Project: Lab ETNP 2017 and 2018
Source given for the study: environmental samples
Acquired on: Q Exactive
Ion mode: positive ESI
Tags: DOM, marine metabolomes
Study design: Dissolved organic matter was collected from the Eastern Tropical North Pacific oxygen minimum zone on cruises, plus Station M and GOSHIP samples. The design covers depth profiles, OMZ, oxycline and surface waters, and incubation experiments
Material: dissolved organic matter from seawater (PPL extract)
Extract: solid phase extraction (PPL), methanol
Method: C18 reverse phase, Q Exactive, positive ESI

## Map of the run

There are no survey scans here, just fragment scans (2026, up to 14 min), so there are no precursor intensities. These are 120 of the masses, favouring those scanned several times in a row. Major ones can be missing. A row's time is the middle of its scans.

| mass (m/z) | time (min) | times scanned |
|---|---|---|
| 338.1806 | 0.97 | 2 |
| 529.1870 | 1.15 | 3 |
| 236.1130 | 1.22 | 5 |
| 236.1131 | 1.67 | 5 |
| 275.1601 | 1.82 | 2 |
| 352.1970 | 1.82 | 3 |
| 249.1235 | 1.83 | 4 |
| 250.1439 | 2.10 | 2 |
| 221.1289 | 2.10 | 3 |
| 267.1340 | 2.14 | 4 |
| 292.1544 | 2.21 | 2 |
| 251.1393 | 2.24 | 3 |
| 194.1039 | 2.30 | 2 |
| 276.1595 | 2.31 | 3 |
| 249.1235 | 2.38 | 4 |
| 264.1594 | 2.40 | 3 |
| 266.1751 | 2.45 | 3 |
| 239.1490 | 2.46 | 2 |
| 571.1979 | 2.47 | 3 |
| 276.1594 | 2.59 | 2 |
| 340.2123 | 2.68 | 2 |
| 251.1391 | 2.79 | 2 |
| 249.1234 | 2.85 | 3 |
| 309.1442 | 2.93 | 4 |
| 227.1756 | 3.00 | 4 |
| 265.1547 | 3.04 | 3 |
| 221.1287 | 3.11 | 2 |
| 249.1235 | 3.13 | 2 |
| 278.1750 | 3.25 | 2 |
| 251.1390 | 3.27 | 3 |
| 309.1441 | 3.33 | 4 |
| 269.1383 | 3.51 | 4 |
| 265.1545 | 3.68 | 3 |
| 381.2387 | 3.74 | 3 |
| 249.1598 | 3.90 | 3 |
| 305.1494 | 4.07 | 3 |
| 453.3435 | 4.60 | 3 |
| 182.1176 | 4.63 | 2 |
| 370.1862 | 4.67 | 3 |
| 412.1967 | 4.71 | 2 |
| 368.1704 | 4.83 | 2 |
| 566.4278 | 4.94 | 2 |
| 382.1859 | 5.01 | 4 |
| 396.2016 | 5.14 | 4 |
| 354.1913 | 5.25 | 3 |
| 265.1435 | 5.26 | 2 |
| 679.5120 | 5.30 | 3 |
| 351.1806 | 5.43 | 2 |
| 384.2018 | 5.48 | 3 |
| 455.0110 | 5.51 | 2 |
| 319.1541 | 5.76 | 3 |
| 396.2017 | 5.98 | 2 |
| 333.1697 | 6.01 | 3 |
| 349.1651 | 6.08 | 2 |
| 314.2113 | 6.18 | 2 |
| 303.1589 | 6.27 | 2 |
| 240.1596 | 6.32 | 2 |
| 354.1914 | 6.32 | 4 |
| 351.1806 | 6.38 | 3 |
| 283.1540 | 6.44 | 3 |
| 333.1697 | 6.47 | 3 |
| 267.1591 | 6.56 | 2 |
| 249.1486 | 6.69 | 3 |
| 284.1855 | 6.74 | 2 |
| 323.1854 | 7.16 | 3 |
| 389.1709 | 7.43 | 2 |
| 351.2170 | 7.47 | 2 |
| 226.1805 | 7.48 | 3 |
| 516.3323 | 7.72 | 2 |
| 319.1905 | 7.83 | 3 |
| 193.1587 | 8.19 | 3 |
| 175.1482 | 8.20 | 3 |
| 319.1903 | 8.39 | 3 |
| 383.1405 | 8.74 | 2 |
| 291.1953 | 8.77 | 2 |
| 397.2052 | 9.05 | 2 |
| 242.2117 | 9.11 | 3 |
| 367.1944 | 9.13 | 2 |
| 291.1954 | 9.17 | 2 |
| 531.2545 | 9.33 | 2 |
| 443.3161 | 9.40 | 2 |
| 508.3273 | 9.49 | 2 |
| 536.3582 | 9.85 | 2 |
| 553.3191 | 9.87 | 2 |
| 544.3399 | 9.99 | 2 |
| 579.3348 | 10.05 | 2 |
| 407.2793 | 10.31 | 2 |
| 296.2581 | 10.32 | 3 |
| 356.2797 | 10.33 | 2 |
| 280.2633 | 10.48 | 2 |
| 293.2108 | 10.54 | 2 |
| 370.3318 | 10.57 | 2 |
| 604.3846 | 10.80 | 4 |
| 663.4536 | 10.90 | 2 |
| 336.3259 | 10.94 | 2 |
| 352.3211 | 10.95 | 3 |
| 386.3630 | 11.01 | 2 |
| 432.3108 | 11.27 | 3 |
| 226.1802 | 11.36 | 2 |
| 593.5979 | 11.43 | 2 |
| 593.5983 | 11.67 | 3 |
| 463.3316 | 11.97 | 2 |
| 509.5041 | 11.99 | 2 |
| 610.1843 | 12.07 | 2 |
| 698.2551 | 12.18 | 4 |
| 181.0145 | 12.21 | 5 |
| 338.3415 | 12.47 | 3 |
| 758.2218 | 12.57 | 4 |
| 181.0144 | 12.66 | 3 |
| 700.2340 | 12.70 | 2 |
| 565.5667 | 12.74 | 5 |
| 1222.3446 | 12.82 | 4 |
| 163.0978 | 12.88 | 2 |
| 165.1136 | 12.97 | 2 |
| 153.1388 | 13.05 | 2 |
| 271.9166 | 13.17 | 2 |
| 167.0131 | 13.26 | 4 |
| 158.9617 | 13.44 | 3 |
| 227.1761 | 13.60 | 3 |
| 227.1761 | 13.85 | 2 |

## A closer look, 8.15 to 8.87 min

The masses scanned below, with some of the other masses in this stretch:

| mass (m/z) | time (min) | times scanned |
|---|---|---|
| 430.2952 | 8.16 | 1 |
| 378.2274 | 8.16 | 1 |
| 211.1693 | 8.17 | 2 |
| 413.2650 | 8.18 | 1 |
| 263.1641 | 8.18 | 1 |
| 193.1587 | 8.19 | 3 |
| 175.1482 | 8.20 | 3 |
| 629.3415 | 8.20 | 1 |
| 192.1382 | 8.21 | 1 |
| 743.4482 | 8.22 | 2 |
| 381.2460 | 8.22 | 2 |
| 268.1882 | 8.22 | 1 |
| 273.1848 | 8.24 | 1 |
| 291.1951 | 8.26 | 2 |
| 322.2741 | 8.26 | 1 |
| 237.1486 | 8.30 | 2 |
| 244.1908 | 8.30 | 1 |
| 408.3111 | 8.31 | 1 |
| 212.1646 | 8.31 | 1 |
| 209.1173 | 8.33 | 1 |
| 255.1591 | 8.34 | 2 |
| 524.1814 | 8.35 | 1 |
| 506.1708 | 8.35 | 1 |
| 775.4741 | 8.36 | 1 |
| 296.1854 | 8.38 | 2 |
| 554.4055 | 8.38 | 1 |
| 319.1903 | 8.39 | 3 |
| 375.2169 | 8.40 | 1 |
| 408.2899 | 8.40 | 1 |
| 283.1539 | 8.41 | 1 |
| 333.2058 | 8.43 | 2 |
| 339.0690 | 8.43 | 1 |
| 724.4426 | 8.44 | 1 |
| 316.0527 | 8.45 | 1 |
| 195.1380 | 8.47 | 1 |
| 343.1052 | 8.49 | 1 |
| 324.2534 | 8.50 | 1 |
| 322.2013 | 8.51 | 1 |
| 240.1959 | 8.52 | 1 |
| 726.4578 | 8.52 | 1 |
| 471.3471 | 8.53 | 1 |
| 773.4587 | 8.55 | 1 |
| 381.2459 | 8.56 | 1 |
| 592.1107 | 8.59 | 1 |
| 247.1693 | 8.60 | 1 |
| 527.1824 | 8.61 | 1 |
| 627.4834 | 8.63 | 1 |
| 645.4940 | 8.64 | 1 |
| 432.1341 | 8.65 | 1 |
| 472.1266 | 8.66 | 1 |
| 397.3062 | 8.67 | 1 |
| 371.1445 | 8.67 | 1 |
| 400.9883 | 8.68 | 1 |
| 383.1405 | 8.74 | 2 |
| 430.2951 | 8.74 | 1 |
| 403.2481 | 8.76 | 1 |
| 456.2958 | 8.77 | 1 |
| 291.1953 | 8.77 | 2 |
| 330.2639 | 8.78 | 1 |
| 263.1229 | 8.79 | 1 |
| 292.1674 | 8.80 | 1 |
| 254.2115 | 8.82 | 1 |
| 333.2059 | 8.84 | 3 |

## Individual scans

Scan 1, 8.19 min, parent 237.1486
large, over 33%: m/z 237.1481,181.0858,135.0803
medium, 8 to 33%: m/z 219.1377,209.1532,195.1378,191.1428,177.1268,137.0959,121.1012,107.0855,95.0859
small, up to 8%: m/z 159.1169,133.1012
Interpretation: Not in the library, but it fragments like Terrecyclic Acid (C=C1C(=O)CC2C3CCC(C(=O)O)C12CC3(C)C) offset by -12.0000 = -C. Likely C14H20O3, observed as [M+H]+. The link is tentative.
Peak formulas, by exact mass: m/z 95.0859 C7H11+ (C7H10O3 lost); m/z 107.0855 C8H11+ (C6H10O3 lost); m/z 135.0803 C9H11O+ (C5H10O2 lost); m/z 159.1169 C12H15+ (C2H6O3 lost); m/z 177.1268 C12H17O+ (C2H4O2 lost); m/z 181.0858 C10H13O3+ (C4H8 lost); m/z 191.1428 C13H19O+ (CH2O2 lost); m/z 195.1378 C12H19O2+ (C2H2O lost); m/z 209.1532 C13H21O2+ (CO lost); m/z 219.1377 C14H19O2+ (H2O lost); m/z 237.1481 precursor

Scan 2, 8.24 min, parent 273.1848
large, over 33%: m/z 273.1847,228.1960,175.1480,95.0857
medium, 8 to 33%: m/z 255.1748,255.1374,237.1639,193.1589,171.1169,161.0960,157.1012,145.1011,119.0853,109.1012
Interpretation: Ion formula C18H25O2+; adduct and structure open. Estimated probability 1.00.
Peak formulas, by exact mass: m/z 95.0857 C7H11+ (C11H14O2 lost); m/z 109.1012 C8H13+ (C10H12O2 lost); m/z 119.0853 C9H11+ (C9H14O2 lost); m/z 157.1012 C12H13+ (C6H12O2 lost); m/z 161.0960 C11H13O+ (C7H12O lost); m/z 171.1169 C13H15+ (C5H10O2 lost); m/z 175.1480 C13H19+ (C5H6O2 lost); m/z 193.1589 C13H21O+ (C5H4O lost); m/z 237.1639 C18H21+ (2 H2O lost); m/z 255.1748 C18H23O+ (H2O lost); m/z 273.1847 precursor

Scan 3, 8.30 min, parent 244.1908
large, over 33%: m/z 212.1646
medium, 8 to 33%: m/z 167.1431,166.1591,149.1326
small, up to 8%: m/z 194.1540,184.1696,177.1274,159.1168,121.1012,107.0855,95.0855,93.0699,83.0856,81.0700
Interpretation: C13H26NO3+; most likely C13H25NO3 as [M+H]+. No structure assigned. Estimated probability 1.00.
Peak formulas, by exact mass: m/z 81.0700 C6H9+ (C7H17NO3 lost); m/z 83.0856 C6H11+ (C7H15NO3 lost); m/z 93.0699 C7H9+; m/z 107.0855 C8H11+; m/z 149.1326 C11H17+; m/z 159.1168 C12H15+; m/z 166.1591 C11H20N+ (C2H6O3 lost); m/z 167.1431 C11H19O+ (C2H7NO2 lost); m/z 184.1696 C11H22NO+ (C2H4O2 lost); m/z 194.1540 C12H20NO+; m/z 212.1646 C12H22NO2+ (CH4O lost)

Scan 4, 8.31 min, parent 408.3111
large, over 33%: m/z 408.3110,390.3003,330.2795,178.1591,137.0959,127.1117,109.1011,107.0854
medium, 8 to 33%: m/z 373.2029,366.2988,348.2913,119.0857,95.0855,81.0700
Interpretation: Ion formula C24H42NO4+; adduct and structure open. Estimated probability 1.00.
Peak formulas, by exact mass: m/z 81.0700 C6H9+; m/z 95.0855 C7H11+; m/z 107.0854 C8H11+; m/z 109.1011 C8H13+; m/z 119.0857 C9H11+; m/z 127.1117 C8H15O+; m/z 137.0959 C9H13O+; m/z 178.1591 C12H20N+; m/z 330.2795 C22H36NO+ (C2H6O3 lost); m/z 390.3003 C24H40NO3+ (H2O lost); m/z 408.3110 precursor

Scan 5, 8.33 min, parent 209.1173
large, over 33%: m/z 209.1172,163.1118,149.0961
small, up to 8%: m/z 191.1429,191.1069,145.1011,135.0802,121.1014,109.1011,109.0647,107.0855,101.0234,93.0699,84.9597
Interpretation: Ion formula C12H17O3+; adduct and structure open. Estimated probability 1.00.
Peak formulas, by exact mass: m/z 93.0699 C7H9+ (C5H8O3 lost); m/z 101.0234 C4H5O3+ (C8H12 lost); m/z 107.0855 C8H11+ (C4H6O3 lost); m/z 109.0647 C7H9O+ (C5H8O2 lost); m/z 109.1011 C8H13+ (C4H4O3 lost); m/z 135.0802 C9H11O+ (C3H6O2 lost); m/z 149.0961 C10H13O+ (C2H4O2 lost); m/z 163.1118 C11H15O+ (CH2O2 lost); m/z 191.1069 C12H15O2+ (H2O lost); m/z 209.1172 precursor

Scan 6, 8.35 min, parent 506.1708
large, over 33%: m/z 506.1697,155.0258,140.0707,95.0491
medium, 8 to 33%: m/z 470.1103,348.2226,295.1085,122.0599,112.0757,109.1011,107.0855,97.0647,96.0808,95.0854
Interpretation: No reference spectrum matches. No formula scored well. Fragments with one fitting formula: 140.0707 C7H10NO2+, 122.0599 C7H8NO+, 112.0757 C6H10NO+, 109.1011 C8H13+, 107.0855 C8H11+, 97.0647 C6H9O+, 96.0808 C6H10N+, 95.0854 C7H11+, 95.0491 C6H7O+.

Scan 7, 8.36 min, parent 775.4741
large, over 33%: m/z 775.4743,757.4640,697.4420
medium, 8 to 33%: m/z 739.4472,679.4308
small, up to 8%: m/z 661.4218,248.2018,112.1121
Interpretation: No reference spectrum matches. No formula scored well. Mass differences fit H2O to 757.4640. Fragments with one fitting formula: 112.1121 C7H14N+.

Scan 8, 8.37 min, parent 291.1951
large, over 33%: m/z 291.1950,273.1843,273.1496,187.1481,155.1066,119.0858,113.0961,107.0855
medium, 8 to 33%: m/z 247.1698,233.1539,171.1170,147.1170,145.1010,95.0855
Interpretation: Ion formula C18H27O3+; adduct and structure open. Estimated probability 1.00.
Peak formulas, by exact mass: m/z 95.0855 C7H11+ (C11H16O3 lost); m/z 107.0855 C8H11+ (C10H16O3 lost); m/z 113.0961 C7H13O+ (C11H14O2 lost); m/z 119.0858 C9H11+ (C9H16O3 lost); m/z 147.1170 C11H15+ (C7H12O3 lost); m/z 155.1066 C9H15O2+ (C9H12O lost); m/z 171.1170 C13H15+ (C5H12O3 lost); m/z 187.1481 C14H19+ (C4H8O3 lost); m/z 233.1539 C15H21O2+ (C3H6O lost); m/z 247.1698 C16H23O2+ (C2H4O lost); m/z 273.1843 C18H25O2+ (H2O lost); m/z 291.1950 precursor

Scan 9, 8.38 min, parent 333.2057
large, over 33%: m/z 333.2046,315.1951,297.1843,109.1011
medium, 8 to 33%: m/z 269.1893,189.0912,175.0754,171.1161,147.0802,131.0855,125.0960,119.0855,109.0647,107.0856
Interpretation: Ion formula C20H29O4+; adduct and structure open. Estimated probability 1.00.
Peak formulas, by exact mass: m/z 107.0856 C8H11+; m/z 109.0647 C7H9O+; m/z 109.1011 C8H13+; m/z 119.0855 C9H11+; m/z 125.0960 C8H13O+; m/z 131.0855 C10H11+; m/z 147.0802 C10H11O+ (C10H18O3 lost); m/z 171.1161 C13H15+ (C7H14O4 lost); m/z 175.0754 C11H11O2+ (C9H18O2 lost); m/z 189.0912 C12H13O2+ (C8H16O2 lost); m/z 269.1893 C19H25O+ (CH2O2 + H2O lost); m/z 297.1843 C20H25O2+ (2 H2O lost); m/z 315.1951 C20H27O3+ (H2O lost); m/z 333.2046 precursor

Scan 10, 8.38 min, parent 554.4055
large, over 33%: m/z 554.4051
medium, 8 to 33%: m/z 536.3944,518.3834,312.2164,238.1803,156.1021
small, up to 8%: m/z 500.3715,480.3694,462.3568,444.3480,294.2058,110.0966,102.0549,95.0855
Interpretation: C31H56NO7+; most likely C31H55NO7 as [M+H]+. No structure assigned. Estimated probability 0.89.
Peak formulas, by exact mass: m/z 95.0855 C7H11+; m/z 102.0549 C4H8NO2+; m/z 110.0966 C7H12N+; m/z 156.1021 C8H14NO2+; m/z 238.1803 C14H24NO2+; m/z 294.2058 C17H28NO3+; m/z 312.2164 C17H30NO4+; m/z 444.3480 C28H46NO3+; m/z 462.3568 C28H48NO4+ (C3H8O3 lost); m/z 480.3694 C28H50NO5+ (C3H6O2 lost); m/z 518.3834 C31H52NO5+ (2 H2O lost); m/z 536.3944 C31H54NO6+ (H2O lost); m/z 554.4051 precursor

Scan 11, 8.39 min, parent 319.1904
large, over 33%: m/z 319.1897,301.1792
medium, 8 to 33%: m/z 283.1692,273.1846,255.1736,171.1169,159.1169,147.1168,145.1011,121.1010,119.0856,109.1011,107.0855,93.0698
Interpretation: Ion formula C19H27O4+; adduct and structure open. Estimated probability 1.00.
Peak formulas, by exact mass: m/z 93.0698 C7H9+; m/z 107.0855 C8H11+; m/z 109.1011 C8H13+; m/z 119.0856 C9H11+; m/z 147.1168 C11H15+ (C8H12O4 lost); m/z 159.1169 C12H15+ (C7H12O4 lost); m/z 171.1169 C13H15+ (C6H12O4 lost); m/z 255.1736 C18H23O+ (CH2O2 + H2O lost); m/z 273.1846 C18H25O2+ (CH2O2 lost); m/z 283.1692 C19H23O2+ (2 H2O lost); m/z 301.1792 C19H25O3+ (H2O lost); m/z 319.1897 precursor

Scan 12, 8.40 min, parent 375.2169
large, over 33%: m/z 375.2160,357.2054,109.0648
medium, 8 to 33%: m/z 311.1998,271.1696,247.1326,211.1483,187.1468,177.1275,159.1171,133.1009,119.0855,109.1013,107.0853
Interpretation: Ion formula C22H31O5+; adduct and structure open. Estimated probability 1.00.
Peak formulas, by exact mass: m/z 107.0853 C8H11+; m/z 109.0648 C7H9O+; m/z 109.1013 C8H13+; m/z 119.0855 C9H11+; m/z 159.1171 C12H15+; m/z 177.1275 C12H17O+ (C10H14O4 lost); m/z 211.1483 C16H19+ (C6H12O5 lost); m/z 247.1326 C15H19O3+ (C7H12O2 lost); m/z 271.1696 C18H23O2+ (C4H8O3 lost); m/z 311.1998 C21H27O2+ (CH2O2 + H2O lost); m/z 357.2054 C22H29O4+ (H2O lost); m/z 375.2160 precursor

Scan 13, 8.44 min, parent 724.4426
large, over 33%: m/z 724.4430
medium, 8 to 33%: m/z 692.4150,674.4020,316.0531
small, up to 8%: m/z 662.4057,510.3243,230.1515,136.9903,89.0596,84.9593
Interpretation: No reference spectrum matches. No formula scored well. Mass differences fit CH4O to 692.4150. Fragments with one fitting formula: 89.0596 C4H9O2+.

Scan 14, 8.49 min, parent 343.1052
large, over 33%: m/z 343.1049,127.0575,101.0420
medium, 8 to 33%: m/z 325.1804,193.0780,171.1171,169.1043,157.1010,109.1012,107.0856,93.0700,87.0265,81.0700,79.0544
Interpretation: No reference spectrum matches. Ranked ion formulas (unconfirmed): C12H23O9S+, score 0.11. Fragments with one fitting formula: 157.1010 C12H13+, 109.1012 C8H13+, 107.0856 C8H11+, 93.0700 C7H9+, 81.0700 C6H9+, 79.0544 C6H7+.

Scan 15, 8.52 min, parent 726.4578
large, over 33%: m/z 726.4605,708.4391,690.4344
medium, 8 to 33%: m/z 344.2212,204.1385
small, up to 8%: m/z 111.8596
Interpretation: Tentative composition C42H64NO9+. Estimated probability 0.62.
Peak formulas, by exact mass: m/z 204.1385 C13H18NO+; m/z 344.2212 C21H30NO3+; m/z 690.4344 C42H60NO7+ (2 H2O lost); m/z 726.4605 precursor

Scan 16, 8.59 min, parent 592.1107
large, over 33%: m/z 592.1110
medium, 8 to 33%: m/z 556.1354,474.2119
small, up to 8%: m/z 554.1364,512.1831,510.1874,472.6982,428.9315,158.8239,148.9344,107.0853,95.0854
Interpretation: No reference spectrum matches. No formula scored well. Fragments with one fitting formula: 107.0853 C8H11+, 95.0854 C7H11+.

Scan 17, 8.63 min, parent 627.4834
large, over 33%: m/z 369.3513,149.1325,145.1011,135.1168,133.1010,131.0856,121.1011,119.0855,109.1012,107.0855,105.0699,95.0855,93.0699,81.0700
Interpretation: C36H67O8+; most likely C36H66O8 as [M+H]+. No structure assigned. Estimated probability 0.84.
Peak formulas, by exact mass: m/z 81.0700 C6H9+; m/z 93.0699 C7H9+; m/z 95.0855 C7H11+; m/z 105.0699 C8H9+; m/z 107.0855 C8H11+; m/z 109.1012 C8H13+; m/z 119.0855 C9H11+; m/z 131.0856 C10H11+; m/z 135.1168 C10H15+; m/z 149.1325 C11H17+

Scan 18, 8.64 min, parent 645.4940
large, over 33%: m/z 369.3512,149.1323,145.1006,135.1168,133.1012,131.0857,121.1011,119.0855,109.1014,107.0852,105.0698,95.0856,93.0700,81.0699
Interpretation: Tentative composition C36H69O9+. This ion alone may not settle the call. Estimated probability 0.73.
Peak formulas, by exact mass: m/z 81.0699 C6H9+; m/z 93.0700 C7H9+; m/z 95.0856 C7H11+; m/z 105.0698 C8H9+; m/z 107.0852 C8H11+; m/z 109.1014 C8H13+; m/z 119.0855 C9H11+; m/z 131.0857 C10H11+; m/z 135.1168 C10H15+; m/z 149.1323 C11H17+

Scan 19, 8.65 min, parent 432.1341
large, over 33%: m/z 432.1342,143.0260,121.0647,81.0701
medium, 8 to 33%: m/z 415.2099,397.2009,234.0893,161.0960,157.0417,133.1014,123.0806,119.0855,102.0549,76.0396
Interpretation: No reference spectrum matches. No formula scored well. Fragments with one fitting formula: 123.0806 C8H11O+, 121.0647 C8H9O+, 119.0855 C9H11+, 102.0549 C4H8NO2+, 81.0701 C6H9+, 76.0396 C2H6NO2+.

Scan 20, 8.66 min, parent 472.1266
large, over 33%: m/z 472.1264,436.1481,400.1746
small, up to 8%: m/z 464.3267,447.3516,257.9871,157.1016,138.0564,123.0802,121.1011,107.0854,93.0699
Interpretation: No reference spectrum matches. No formula scored well. Fragments with one fitting formula: 157.1016 C12H13+, 123.0802 C8H11O+, 107.0854 C8H11+, 93.0699 C7H9+.

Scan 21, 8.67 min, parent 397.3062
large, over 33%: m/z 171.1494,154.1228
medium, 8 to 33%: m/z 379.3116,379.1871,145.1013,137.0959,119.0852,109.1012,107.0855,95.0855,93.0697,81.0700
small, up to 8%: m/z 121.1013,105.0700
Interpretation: Tentative composition C22H41N2O4+. Estimated probability 0.81.
Peak formulas, by exact mass: m/z 81.0700 C6H9+; m/z 93.0697 C7H9+; m/z 95.0855 C7H11+; m/z 105.0700 C8H9+; m/z 107.0855 C8H11+; m/z 109.1012 C8H13+; m/z 119.0852 C9H11+; m/z 137.0959 C9H13O+; m/z 154.1228 C9H16NO+; m/z 171.1494 C9H19N2O+

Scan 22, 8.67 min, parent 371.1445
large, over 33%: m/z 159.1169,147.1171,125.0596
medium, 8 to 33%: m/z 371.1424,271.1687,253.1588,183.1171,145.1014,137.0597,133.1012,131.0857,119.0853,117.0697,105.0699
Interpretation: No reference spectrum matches. Ranked ion formulas (unconfirmed): C16H23N2O8+, score 0.36. Fragments with one fitting formula: 159.1169 C12H15+, 147.1171 C11H15+, 137.0597 C8H9O2+, 131.0857 C10H11+, 125.0596 C7H9O2+, 119.0853 C9H11+, 117.0697 C9H9+, 105.0699 C8H9+.

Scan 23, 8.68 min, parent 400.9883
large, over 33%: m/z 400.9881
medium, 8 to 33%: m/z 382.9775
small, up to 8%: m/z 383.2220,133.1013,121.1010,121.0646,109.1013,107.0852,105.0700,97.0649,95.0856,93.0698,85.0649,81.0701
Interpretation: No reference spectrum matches. No formula scored well. Mass differences fit H2O to 382.9775. Fragments with one fitting formula: 121.0646 C8H9O+, 109.1013 C8H13+, 107.0852 C8H11+, 105.0700 C8H9+, 97.0649 C6H9O+, 95.0856 C7H11+, 93.0698 C7H9+, 85.0649 C5H9O+, 81.0701 C6H9+.

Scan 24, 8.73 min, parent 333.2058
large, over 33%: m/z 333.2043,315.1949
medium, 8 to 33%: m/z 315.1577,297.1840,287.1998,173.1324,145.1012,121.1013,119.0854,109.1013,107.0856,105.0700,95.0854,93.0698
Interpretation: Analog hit: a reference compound | CC1CCC2(CO)C(C(=O)O)=CCCC2C1(C)CCC(CO)CCO | [M+H-2H2O]+ | delta +13.9793 | +O -H2. That gives C20H29O4+. The formula is firmer than the structure.
Peak formulas, by exact mass: m/z 93.0698 C7H9+; m/z 95.0854 C7H11+; m/z 105.0700 C8H9+; m/z 107.0856 C8H11+; m/z 109.1013 C8H13+; m/z 119.0854 C9H11+; m/z 173.1324 C13H17+ (C7H12O4 lost); m/z 287.1998 C19H27O2+ (CH2O2 lost); m/z 297.1840 C20H25O2+ (2 H2O lost); m/z 315.1949 C20H27O3+ (H2O lost); m/z 333.2043 precursor

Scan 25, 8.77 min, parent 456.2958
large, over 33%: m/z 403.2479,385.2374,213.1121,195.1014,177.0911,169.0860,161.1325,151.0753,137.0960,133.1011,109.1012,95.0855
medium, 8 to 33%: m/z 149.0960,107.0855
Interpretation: Ion formula C24H42NO7+; adduct and structure open. Estimated probability 1.00.
Peak formulas, by exact mass: m/z 95.0855 C7H11+; m/z 107.0855 C8H11+; m/z 109.1012 C8H13+; m/z 137.0960 C9H13O+; m/z 149.0960 C10H13O+; m/z 151.0753 C9H11O2+; m/z 161.1325 C12H17+; m/z 169.0860 C9H13O3+; m/z 177.0911 C11H13O2+; m/z 195.1014 C11H15O3+; m/z 213.1121 C11H17O4+; m/z 385.2374 C24H33O4+; m/z 403.2479 C24H35O5+ (2 H2O + NH3 lost)

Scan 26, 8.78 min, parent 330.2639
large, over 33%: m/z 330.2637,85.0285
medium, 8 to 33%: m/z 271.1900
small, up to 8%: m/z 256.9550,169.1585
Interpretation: Level 3: CAR 11:0 | C18H35NO4 | [M+H]+.
Peak formulas, by exact mass: m/z 85.0285 C4H5O2+; m/z 169.1585 C11H21O+ (C7H15NO3 lost); m/z 271.1900 C15H27O4+ (C3H9N lost); m/z 330.2637 precursor

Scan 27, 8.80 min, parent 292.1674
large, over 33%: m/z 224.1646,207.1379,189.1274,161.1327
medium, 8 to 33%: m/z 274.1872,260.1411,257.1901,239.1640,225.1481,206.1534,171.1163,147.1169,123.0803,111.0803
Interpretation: Tentative composition C15H27KNO2+. This ion alone may not settle the call. Estimated probability 0.86.
Peak formulas, by exact mass: m/z 111.0803 C7H11O+ (C8H16KNO lost); m/z 123.0803 C8H11O+ (C7H16KNO lost); m/z 147.1169 C11H15+; m/z 161.1327 C12H17+; m/z 171.1163 C13H15+; m/z 189.1274 C13H17O+; m/z 206.1534 C13H20NO+; m/z 207.1379 C13H19O2+; m/z 224.1646 C13H22NO2+ (C2H5K lost); m/z 260.1411 C14H23KNO+ (CH4O lost)

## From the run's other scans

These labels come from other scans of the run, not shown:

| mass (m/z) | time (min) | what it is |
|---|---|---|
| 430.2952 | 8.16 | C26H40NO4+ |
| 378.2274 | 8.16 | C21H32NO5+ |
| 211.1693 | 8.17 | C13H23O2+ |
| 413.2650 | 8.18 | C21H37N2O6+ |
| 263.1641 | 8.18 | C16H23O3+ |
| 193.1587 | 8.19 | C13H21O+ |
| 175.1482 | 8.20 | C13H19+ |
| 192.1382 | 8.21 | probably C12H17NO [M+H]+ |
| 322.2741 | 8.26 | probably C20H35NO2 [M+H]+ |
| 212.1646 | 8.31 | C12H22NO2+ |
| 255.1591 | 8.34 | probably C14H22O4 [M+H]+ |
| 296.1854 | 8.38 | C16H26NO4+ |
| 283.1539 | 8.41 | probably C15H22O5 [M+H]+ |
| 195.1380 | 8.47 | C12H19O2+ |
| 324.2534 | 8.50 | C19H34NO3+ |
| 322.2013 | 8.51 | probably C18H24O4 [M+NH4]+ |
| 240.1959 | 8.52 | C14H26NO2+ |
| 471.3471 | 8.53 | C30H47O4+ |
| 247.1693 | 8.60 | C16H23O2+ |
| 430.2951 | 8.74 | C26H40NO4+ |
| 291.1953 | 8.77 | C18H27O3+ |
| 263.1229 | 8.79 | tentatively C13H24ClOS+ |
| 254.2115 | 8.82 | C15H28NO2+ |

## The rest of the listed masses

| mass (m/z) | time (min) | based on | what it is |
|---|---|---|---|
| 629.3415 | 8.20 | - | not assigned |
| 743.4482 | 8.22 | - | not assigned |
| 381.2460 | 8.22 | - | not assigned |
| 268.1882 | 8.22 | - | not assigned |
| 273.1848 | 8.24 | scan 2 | C18H25O2+ |
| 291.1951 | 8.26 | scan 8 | C18H27O3+ |
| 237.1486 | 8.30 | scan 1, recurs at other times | probably C14H20O3 [M+H]+ (perhaps background, or a peak's tail) |
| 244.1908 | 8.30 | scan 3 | probably C13H25NO3 [M+H]+ |
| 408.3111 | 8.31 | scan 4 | C24H42NO4+ |
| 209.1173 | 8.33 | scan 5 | C12H17O3+ |
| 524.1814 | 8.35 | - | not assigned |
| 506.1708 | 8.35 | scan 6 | not assigned |
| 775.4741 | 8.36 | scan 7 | not assigned |
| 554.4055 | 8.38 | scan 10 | probably C31H55NO7 [M+H]+ |
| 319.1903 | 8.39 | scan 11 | C19H27O4+ |
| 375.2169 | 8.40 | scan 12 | C22H31O5+ |
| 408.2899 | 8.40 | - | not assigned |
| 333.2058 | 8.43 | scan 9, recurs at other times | C20H29O4+ (perhaps background, or a peak's tail) |
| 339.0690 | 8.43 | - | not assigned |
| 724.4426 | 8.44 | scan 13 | not assigned |
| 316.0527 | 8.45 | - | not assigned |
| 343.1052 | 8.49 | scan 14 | not assigned |
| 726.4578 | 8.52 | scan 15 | tentatively C42H64NO9+ |
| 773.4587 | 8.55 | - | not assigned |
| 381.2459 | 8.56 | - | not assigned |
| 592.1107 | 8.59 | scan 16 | not assigned |
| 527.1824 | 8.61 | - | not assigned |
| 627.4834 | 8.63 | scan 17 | probably C36H66O8 [M+H]+ |
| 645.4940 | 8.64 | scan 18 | tentatively C36H69O9+ |
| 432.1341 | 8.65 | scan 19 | not assigned |
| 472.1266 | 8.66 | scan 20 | not assigned |
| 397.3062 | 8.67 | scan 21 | tentatively C22H41N2O4+ |
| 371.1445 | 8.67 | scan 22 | not assigned |
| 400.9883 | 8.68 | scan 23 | not assigned |
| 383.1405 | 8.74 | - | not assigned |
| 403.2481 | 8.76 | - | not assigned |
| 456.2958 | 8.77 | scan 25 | C24H42NO7+ |
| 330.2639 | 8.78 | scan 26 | CAR 11:0, C18H35NO4 [M+H]+ |
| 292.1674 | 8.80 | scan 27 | tentatively C15H27KNO2+ |
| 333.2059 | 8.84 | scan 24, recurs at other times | C20H29O4+ (perhaps background, or a peak's tail) |